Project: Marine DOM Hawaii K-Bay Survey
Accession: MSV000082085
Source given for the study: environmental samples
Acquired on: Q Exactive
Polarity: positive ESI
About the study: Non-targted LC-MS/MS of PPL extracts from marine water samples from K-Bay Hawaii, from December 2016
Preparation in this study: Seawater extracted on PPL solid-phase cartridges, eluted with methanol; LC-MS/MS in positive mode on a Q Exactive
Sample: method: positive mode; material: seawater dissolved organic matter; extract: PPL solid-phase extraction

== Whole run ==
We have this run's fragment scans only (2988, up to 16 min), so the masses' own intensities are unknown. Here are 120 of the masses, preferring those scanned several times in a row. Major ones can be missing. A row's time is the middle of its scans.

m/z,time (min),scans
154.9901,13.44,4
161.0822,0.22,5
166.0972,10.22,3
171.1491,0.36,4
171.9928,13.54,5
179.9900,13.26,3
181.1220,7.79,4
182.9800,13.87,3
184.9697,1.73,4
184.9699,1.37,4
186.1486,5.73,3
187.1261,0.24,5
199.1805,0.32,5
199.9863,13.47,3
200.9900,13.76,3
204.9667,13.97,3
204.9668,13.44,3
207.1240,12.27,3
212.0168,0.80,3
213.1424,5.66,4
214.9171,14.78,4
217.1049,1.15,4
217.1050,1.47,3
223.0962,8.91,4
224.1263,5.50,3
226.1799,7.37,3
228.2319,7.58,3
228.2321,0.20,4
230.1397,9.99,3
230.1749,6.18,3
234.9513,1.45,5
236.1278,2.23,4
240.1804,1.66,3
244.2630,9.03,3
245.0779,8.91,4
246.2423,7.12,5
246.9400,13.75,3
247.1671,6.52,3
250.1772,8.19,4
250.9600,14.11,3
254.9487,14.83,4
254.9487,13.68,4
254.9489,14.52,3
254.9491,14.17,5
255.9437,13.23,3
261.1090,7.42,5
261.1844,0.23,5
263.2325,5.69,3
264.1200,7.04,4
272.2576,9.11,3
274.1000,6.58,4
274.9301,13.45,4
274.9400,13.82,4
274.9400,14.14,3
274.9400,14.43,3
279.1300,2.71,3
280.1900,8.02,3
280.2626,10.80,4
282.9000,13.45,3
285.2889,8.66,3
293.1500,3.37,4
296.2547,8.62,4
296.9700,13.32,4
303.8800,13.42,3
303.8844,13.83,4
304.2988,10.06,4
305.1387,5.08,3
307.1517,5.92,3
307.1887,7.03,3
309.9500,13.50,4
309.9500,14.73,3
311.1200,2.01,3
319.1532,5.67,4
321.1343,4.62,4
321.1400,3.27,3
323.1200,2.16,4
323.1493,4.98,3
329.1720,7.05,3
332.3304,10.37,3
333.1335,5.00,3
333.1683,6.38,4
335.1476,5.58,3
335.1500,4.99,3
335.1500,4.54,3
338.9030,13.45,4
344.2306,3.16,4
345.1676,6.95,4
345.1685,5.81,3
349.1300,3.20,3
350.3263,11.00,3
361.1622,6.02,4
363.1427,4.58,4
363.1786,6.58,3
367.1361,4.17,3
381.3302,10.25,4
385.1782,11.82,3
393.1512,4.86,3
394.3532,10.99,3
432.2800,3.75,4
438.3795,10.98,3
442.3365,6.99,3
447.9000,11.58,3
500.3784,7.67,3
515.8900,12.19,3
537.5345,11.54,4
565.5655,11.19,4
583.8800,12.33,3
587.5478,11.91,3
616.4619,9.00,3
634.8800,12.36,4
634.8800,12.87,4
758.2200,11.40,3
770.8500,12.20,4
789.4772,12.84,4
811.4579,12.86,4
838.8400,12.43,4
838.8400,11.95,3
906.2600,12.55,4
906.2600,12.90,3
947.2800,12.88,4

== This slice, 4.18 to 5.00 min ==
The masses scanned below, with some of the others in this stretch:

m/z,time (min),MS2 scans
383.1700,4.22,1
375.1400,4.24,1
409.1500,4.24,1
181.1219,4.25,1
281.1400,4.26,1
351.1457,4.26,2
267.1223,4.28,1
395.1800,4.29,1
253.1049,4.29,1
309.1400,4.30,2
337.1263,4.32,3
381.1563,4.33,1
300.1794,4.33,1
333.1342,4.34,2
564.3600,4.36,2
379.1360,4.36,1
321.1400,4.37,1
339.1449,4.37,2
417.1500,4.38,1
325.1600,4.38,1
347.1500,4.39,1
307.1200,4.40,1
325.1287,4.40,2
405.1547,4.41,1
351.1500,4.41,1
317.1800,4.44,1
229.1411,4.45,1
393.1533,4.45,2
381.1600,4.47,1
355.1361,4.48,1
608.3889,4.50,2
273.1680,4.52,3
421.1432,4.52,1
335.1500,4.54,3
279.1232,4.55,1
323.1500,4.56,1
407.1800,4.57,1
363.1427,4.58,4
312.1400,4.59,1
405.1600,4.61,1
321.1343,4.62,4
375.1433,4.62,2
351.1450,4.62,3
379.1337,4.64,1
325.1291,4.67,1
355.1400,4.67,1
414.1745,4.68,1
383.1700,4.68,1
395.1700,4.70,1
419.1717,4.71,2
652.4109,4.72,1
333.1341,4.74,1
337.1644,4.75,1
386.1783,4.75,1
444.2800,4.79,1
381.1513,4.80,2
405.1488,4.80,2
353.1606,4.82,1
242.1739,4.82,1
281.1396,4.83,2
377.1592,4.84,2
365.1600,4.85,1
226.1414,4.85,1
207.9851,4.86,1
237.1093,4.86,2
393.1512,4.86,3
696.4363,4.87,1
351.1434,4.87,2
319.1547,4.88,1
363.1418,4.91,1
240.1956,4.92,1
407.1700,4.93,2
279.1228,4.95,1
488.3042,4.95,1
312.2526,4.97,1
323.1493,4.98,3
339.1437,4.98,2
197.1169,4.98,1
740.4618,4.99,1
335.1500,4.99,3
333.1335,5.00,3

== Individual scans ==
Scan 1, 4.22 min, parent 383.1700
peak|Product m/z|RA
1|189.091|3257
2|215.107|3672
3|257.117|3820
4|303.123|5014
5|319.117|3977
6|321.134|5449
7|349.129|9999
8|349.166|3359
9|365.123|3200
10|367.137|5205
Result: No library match. Candidate ion formulas, none certain: C19H27O8+ 0.87. Top candidate: [M+H]+ of C19H26O8. If C19H27O8+: fragments: 367.137 C18H23O8+, 349.129 C18H21O7+, 321.134 C17H21O6+, 319.117 C17H19O6+, 303.123 C17H19O5+, 257.117 C16H17O3+, 215.107 C14H15O2+, 189.091 C12H13O2+.

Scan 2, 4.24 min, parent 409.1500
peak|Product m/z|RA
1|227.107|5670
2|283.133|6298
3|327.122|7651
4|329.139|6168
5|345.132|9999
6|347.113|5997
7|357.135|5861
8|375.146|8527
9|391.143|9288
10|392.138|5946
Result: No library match. No confident formula.

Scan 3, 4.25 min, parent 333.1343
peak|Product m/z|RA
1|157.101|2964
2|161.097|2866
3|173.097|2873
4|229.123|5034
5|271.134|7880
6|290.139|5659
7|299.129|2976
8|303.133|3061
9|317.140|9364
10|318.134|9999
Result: Tentative composition C18H21O6+. A better scan would help confirm this.

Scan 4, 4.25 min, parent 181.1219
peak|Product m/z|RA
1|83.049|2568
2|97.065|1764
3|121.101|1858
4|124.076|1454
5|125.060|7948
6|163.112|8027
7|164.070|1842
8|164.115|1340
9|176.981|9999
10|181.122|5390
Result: Ion formula C11H17O2+; adduct and structure open. (p = 1.00).
Structure candidates for C11H16O2 [M+H]+, most likely first:
Dihydroactinidiolide, CC1(C)CCCC2(C)OC(=O)C=C12 0.25
2,2-dimethyl-5,6,7,8-tetrahydro-3H-chromen-4-one, CC1(C)CC(=O)C2=C(CCCC2)O1 0.17
5,5-dimethyl-4-prop-2-enylcyclohexane-1,3-dione, C=CCC1C(=O)CC(=O)CC1(C)C 0.13
something else 0.45
Peaks:
181.122: precursor
163.112: C11H15O+ loss of H2O
125.060: C7H9O2+ loss of C4H8
121.101: C9H13+ loss of C2H4O2
97.065: C6H9O+ loss of C5H8O
83.049: C5H7O+ loss of C6H10O

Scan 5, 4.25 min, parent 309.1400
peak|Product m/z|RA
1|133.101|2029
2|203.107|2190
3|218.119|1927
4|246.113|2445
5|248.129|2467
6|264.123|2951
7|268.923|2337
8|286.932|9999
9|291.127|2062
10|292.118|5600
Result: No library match. No confident formula.

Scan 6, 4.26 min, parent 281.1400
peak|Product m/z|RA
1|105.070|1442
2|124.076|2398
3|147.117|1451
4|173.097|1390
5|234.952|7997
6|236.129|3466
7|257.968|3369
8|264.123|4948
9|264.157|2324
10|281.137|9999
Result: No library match. No confident formula. Small ions: 147.117 C11H15+, 124.076 C7H10NO+, 105.070 C8H9+.

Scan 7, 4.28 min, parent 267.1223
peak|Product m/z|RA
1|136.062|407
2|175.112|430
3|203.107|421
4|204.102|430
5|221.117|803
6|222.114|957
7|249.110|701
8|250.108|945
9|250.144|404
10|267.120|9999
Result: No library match. No confident formula. Losses from the precursor: CH2O2 to 221.117, CH2O2 + H2O to 203.107.

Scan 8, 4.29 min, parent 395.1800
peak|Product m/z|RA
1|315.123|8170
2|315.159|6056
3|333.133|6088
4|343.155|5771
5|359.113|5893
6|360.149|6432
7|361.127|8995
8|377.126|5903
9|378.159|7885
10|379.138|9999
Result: Likely calcium adduct ion: CaC13H34NO8Na+. (p = 0.61)

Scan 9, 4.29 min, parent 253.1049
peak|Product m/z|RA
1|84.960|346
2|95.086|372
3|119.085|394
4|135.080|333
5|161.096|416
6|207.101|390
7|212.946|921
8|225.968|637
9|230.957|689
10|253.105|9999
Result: Tentative composition C11H18NaO5+. This ion alone may not settle the call.

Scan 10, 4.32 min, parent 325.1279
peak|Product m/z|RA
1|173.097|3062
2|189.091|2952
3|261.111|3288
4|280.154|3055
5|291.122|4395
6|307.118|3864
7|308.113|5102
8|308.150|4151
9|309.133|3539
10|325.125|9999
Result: Likely calcium adduct ion: CaC13H23N3O4+. (p = 0.70)

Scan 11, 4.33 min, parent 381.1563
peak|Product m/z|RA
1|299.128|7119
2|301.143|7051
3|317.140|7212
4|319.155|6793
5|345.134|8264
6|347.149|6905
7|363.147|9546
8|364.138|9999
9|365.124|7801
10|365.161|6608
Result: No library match. No confident formula. Losses from the precursor: H2O to 363.147, 2 H2O to 345.134, CH2O2 + H2O to 317.140.

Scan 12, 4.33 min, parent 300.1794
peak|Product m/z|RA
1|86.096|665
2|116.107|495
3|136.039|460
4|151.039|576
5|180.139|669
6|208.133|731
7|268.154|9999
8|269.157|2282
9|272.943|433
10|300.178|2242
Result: Tentative composition C15H26NO5+. A better scan would help confirm this. (p = 0.76).
Peaks:
300.178: precursor
268.154: C14H22NO4+ loss of CH4O
208.133: C12H18NO2+ loss of C3H8O3
180.139: C11H18NO+
151.039: C8H7O3+
136.039: C7H6NO2+
116.107: C6H14NO+
86.096: C5H12N+

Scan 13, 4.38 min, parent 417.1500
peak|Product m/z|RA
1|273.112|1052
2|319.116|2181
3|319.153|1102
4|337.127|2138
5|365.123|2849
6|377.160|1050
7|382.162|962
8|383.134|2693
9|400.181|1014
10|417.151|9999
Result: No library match. No confident formula.

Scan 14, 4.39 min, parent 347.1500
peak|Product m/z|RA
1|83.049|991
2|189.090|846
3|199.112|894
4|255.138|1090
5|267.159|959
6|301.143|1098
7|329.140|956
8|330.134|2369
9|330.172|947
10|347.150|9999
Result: Tentative composition C19H23O6+. Possibly formed in the source. (p = 0.60).
Peaks:
347.150: precursor
329.140: C19H21O5+ loss of H2O
301.143: C18H21O4+ loss of CH2O2
255.138: C17H19O2+ loss of C2H4O4
199.112: C14H15O+
189.090: C12H13O2+
83.049: C5H7O+

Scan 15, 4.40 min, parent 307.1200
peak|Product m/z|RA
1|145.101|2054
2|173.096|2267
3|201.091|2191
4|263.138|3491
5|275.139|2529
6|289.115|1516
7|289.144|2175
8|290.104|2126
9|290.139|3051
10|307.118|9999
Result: Likely calcium adduct ion: CaC13H21N3O3+. (p = 0.52)

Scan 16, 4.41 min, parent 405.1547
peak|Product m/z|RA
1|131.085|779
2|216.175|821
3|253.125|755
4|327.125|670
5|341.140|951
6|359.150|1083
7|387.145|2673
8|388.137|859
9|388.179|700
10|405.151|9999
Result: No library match. No confident formula. Losses from the precursor: H2O to 387.145, CH2O2 to 359.150, CH2O2 + H2O to 341.140.

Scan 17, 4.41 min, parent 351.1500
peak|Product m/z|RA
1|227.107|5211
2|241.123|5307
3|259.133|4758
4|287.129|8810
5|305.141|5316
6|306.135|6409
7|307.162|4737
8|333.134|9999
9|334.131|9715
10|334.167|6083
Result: Likely calcium adduct ion: CaC14H31O5S+. (p = 0.57)

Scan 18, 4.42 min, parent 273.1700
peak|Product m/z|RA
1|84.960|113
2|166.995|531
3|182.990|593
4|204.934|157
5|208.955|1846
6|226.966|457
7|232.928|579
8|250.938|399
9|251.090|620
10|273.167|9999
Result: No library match. No confident formula.

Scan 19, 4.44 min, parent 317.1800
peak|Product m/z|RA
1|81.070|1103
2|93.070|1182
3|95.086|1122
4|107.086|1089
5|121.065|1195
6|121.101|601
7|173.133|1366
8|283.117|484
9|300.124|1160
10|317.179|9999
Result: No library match. No confident formula. Small ions: 173.133 C13H17+, 121.101 C9H13+, 107.086 C8H11+, 95.086 C7H11+, 93.070 C7H9+, 81.070 C6H9+.

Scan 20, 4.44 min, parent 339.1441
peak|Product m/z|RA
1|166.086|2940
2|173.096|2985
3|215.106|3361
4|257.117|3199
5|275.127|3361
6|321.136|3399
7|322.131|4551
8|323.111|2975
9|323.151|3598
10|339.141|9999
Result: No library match. No confident formula. Losses from the precursor: CH2O2 + H2O to 275.127.

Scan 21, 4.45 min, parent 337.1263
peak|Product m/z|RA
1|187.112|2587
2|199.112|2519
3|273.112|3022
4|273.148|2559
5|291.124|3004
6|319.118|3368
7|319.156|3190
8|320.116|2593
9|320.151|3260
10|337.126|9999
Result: Tentative composition C17H21O7+. A better scan would help confirm this. (p = 0.79).
Peaks:
337.126: precursor
319.118: C17H19O6+ loss of H2O
291.124: C16H19O5+ loss of CH2O2
273.112: C16H17O4+ loss of CH2O2 + H2O
199.112: C14H15O+
187.112: C13H15O+

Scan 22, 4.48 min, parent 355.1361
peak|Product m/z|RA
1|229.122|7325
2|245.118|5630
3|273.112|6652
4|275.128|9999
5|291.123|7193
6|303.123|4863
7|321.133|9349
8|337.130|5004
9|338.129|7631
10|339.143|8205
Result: Likely calcium adduct ion: CaC15H27N2O3S+. (p = 0.59)

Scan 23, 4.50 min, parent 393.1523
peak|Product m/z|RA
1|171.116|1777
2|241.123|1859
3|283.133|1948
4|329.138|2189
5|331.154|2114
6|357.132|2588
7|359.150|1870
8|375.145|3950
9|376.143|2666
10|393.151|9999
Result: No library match. No confident formula. Losses from the precursor: 2 H2O to 357.132. Small ions: 171.116 C13H15+.

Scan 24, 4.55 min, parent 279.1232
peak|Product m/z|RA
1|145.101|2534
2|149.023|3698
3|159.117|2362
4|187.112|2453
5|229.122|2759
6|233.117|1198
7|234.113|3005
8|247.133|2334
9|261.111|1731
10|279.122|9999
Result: Ion formula C15H19O5+; adduct and structure open. (p = 0.91).
Peaks:
279.122: precursor
233.117: C14H17O3+ loss of CH2O2
187.112: C13H15O+ loss of C2H4O4
159.117: C12H15+
149.023: C8H5O3+
145.101: C11H13+

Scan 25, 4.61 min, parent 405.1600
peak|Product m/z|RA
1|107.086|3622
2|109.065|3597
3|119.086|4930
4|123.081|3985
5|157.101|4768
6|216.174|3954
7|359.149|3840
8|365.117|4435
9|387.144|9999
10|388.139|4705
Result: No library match. No confident formula. Small ions: 157.101 C12H13+, 123.081 C8H11O+, 119.086 C9H11+, 109.065 C7H9O+, 107.086 C8H11+.

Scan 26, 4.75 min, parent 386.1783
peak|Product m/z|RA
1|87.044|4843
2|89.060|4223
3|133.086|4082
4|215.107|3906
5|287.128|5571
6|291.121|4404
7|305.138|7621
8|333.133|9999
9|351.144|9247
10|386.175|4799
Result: Tentative composition C18H28NO8+. A better scan would help confirm this. (p = 0.66).
Peaks:
351.144: C18H23O7+ loss of H2O + NH3
333.133: C18H21O6+ loss of 2 H2O + NH3
305.138: C17H21O5+
291.121: C16H19O5+
287.128: C17H19O4+
133.086: C6H13O3+
89.060: C4H9O2+
87.044: C4H7O2+

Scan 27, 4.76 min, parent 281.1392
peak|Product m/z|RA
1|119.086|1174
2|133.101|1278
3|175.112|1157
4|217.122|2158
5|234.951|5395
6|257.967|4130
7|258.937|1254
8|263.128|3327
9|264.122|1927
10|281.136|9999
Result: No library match. No confident formula. Losses from the precursor: H2O to 263.128, C6H10O5 to 119.086. Small ions: 133.101 C10H13+, 119.086 C9H11+.

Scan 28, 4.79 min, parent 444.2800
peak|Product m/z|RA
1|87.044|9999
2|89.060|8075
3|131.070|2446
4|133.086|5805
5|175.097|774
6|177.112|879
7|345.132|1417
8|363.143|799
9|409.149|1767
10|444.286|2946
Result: C19H42NO10+; most likely C19H38O10 as [M+NH4]+. No structure assigned. (p = 0.96).
Peaks:
444.286: precursor
177.112: C8H17O4+
175.097: C8H15O4+
133.086: C6H13O3+
131.070: C6H11O3+
89.060: C4H9O2+
87.044: C4H7O2+

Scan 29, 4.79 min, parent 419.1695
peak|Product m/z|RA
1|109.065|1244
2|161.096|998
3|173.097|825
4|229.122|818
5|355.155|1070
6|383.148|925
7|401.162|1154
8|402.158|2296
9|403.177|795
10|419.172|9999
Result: Ion formula C22H27O8+; adduct and structure open. (p = 0.91).
Peaks:
419.172: precursor
383.148: C22H23O6+ loss of 2 H2O
355.155: C21H23O5+ loss of CH2O2 + H2O
229.122: C15H17O2+
173.097: C12H13O+
161.096: C11H13O+
109.065: C7H9O+

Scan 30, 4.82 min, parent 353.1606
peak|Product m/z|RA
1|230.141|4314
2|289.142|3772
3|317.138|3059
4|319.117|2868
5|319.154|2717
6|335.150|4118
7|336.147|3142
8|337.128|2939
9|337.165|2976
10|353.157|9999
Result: Likely calcium adduct ion: CaC15H30O5Na+. (p = 0.64)

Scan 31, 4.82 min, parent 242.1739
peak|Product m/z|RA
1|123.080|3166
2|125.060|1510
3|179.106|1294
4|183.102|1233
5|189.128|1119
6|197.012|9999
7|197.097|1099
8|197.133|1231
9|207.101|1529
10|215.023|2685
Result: Tentative composition C13H24NO3+. A better scan would help confirm this. Much of the strong signal is not assigned to this ion.

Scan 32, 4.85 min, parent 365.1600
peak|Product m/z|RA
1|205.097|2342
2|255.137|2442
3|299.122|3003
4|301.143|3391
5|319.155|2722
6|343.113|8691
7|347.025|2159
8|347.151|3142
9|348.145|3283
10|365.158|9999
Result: Tentative composition C19H25O7+. (p = 0.72).
Peaks:
365.158: precursor
319.155: C18H23O5+ loss of CH2O2
301.143: C18H21O4+ loss of CH2O2 + H2O
255.137: C17H19O2+

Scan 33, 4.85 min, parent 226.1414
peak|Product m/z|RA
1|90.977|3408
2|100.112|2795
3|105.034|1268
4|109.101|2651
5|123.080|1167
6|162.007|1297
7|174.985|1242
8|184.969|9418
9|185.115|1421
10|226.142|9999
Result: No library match. No confident formula. Small ions: 100.112 C6H14N+.

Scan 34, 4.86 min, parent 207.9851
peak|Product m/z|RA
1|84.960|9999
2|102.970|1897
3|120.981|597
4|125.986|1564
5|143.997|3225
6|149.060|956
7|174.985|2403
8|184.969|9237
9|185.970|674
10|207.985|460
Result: Likely inorganic or metal-containing ion. (p = 0.80)

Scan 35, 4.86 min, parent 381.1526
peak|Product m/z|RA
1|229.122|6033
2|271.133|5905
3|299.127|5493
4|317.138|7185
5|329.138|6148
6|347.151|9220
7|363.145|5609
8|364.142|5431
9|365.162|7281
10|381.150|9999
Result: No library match. No confident formula. Losses from the precursor: CH2O2 + H2O to 317.138.

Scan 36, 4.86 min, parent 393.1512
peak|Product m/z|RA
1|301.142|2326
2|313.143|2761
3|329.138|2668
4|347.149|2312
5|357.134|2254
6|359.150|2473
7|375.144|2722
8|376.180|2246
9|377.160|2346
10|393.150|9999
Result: Likely metal adduct ion. (p = 0.66)

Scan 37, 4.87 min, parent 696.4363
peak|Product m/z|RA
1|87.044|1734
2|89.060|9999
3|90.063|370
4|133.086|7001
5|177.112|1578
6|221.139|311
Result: Likely HO-PEG15-OH, OCCOCCOCCOCCOCCOCCOCCOCCOCCOCCOCCOCCOCCOCCOCCO (C30H62O16, [M+NH4]+). (p = 0.89).
Structure candidates for C30H62O16 [M+NH4]+, most likely first:
HO-PEG15-OH, OCCOCCOCCOCCOCCOCCOCCOCCOCCOCCOCCOCCOCCOCCOCCO 0.89
something else 0.11
Peaks:
177.112: C8H17O4+ (*CCOCCOCCOCCO)
133.086: C6H13O3+ (*CCOCCOCCO)
89.060: C4H9O2+ (*CCOCCO)
87.044: C4H7O2+

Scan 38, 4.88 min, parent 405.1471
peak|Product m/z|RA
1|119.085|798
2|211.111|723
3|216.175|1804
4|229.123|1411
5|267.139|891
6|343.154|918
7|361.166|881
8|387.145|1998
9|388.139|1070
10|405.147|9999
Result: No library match. No confident formula. Small ions: 119.085 C9H11+.

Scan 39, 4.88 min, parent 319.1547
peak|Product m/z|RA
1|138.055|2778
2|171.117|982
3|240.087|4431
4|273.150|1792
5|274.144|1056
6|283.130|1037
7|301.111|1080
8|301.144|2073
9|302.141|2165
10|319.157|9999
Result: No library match. No confident formula. Losses from the precursor: H2O to 301.144, CH2O2 to 273.150. Small ions: 171.117 C13H15+.

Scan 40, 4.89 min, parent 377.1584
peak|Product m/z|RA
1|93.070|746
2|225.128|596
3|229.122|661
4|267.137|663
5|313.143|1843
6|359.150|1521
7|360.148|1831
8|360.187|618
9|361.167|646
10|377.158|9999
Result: C20H25O7+; most likely C20H24O7 as [M+H]+. No structure assigned. (p = 0.89).
Structure candidates for C20H24O7 [M+H]+, most likely first:
Ailanthone, C=C1C(O)C2(O)OCC34C(CC5C(C)=CC(=O)C(O)C5(C)C23)OC(=O)CC14 0.34
Shinjudilactone, CC1=CC(=O)C(O)C2(C)C1CC1OC(=O)CC3C(C)C4(O)C(=O)OCC13C42 0.08
Fibaruretin B, CC12CC(c3ccoc3)OC(=O)C1CCC1(C)C2CC2OC(=O)C1(O)C2O 0.03
something else 0.55
Peaks:
377.158: precursor
359.150: C20H23O6+ loss of H2O
313.143: C19H21O4+ loss of CH2O2 + H2O
267.137: C18H19O2+
229.122: C15H17O2+
225.128: C16H17O+
93.070: C7H9+

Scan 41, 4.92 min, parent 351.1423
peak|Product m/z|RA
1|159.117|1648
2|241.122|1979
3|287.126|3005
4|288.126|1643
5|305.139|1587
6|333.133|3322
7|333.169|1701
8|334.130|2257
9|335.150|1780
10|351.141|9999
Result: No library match. No confident formula. Losses from the precursor: H2O to 333.133, CH2O2 + H2O to 287.126. Small ions: 159.117 C12H15+.

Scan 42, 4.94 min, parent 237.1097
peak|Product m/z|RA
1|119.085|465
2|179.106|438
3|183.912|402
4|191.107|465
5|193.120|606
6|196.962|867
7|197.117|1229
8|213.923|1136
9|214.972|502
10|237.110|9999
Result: C11H18NaO4+; most likely C11H18O4 as [M+Na]+. No structure assigned. This ion alone may not settle the call. (p = 0.91).
Peaks:
237.110: precursor
197.117: C11H17O3+ loss of HNaO
193.120: C10H18NaO2+ loss of CO2
179.106: C11H15O2+
119.085: C9H11+

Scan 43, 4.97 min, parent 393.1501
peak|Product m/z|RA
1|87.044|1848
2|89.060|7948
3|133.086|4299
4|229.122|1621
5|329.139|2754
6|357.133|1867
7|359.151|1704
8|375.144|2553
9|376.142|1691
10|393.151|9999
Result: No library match. No confident formula. Small ions: 89.060 C4H9O2+, 87.044 C4H7O2+.

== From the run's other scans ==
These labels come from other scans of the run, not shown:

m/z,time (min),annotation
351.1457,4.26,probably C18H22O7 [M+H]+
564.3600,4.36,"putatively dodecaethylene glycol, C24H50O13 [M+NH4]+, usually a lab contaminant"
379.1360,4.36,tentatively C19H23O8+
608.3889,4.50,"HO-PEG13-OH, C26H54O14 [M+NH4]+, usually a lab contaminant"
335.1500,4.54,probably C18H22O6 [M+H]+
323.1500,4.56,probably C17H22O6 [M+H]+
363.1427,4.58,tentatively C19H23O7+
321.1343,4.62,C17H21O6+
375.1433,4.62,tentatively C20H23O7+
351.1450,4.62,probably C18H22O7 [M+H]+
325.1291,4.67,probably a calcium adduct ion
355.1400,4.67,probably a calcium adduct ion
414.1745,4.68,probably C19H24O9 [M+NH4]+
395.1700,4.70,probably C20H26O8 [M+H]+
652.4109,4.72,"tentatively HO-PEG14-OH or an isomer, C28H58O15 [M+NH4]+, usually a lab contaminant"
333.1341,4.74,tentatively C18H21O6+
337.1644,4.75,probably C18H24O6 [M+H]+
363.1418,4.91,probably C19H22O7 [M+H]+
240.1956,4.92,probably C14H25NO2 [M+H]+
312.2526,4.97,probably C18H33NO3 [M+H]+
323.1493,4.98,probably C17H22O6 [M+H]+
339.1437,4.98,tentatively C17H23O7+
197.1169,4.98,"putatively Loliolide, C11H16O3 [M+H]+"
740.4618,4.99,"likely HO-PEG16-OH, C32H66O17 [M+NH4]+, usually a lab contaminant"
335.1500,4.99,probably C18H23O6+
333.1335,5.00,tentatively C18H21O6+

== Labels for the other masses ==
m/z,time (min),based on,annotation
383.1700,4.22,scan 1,no label
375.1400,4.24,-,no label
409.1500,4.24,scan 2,no label
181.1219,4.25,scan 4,C11H17O2+
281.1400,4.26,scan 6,no label
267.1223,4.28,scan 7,no label
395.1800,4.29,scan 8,probably a calcium adduct ion
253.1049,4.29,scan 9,tentatively C11H18NaO5+
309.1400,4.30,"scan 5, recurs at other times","no label (perhaps background, or a peak's tail)"
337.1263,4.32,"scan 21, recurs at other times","tentatively C17H21O7+ (perhaps background, or a peak's tail)"
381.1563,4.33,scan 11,no label
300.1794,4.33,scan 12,tentatively C15H26NO5+
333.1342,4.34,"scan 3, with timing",probably [M+H-H2O]+ of the molecule that gives 351.1457 (C18H22O7)
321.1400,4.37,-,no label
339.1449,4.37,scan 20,no label
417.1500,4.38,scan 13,no label
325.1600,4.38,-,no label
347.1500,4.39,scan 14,tentatively C19H23O6+
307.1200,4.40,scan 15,probably a calcium adduct ion
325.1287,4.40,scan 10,probably a calcium adduct ion
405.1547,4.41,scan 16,no label
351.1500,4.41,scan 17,probably a calcium adduct ion
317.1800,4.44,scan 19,no label
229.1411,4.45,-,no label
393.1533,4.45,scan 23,no label
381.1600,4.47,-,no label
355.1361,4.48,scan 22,probably a calcium adduct ion
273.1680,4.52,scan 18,no label
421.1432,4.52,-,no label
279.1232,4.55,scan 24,C15H19O5+
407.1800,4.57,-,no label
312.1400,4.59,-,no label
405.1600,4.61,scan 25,no label
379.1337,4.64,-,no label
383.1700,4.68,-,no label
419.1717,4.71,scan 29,C22H27O8+
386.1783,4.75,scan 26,tentatively C18H28NO8+
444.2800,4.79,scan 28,probably C19H38O10 [M+NH4]+
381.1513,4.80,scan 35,no label
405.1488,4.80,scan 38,no label
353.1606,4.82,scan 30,probably a calcium adduct ion
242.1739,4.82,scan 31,tentatively C13H24NO3+ (the spectrum may be mixed)
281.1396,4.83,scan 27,no label
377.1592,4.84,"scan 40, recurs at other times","probably C20H24O7 [M+H]+ (perhaps background, or a peak's tail)"
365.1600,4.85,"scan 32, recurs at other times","tentatively C19H25O7+ (perhaps background, or a peak's tail)"
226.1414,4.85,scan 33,no label
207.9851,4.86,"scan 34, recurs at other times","probably an inorganic or metal-containing ion (perhaps background, or a peak's tail)"
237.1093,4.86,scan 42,probably C11H18O4 [M+Na]+
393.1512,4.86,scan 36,probably a metal adduct ion
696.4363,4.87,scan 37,"likely HO-PEG15-OH, C30H62O16 [M+NH4]+, usually a lab contaminant"
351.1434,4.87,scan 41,no label
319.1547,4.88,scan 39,no label
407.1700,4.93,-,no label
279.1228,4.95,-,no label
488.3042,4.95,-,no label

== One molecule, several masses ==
- At 4.26 min, 2 masses probably come from one molecule, C18H22O7: 351.1457 [M+H]+ and 333.1342 [M+H-H2O]+.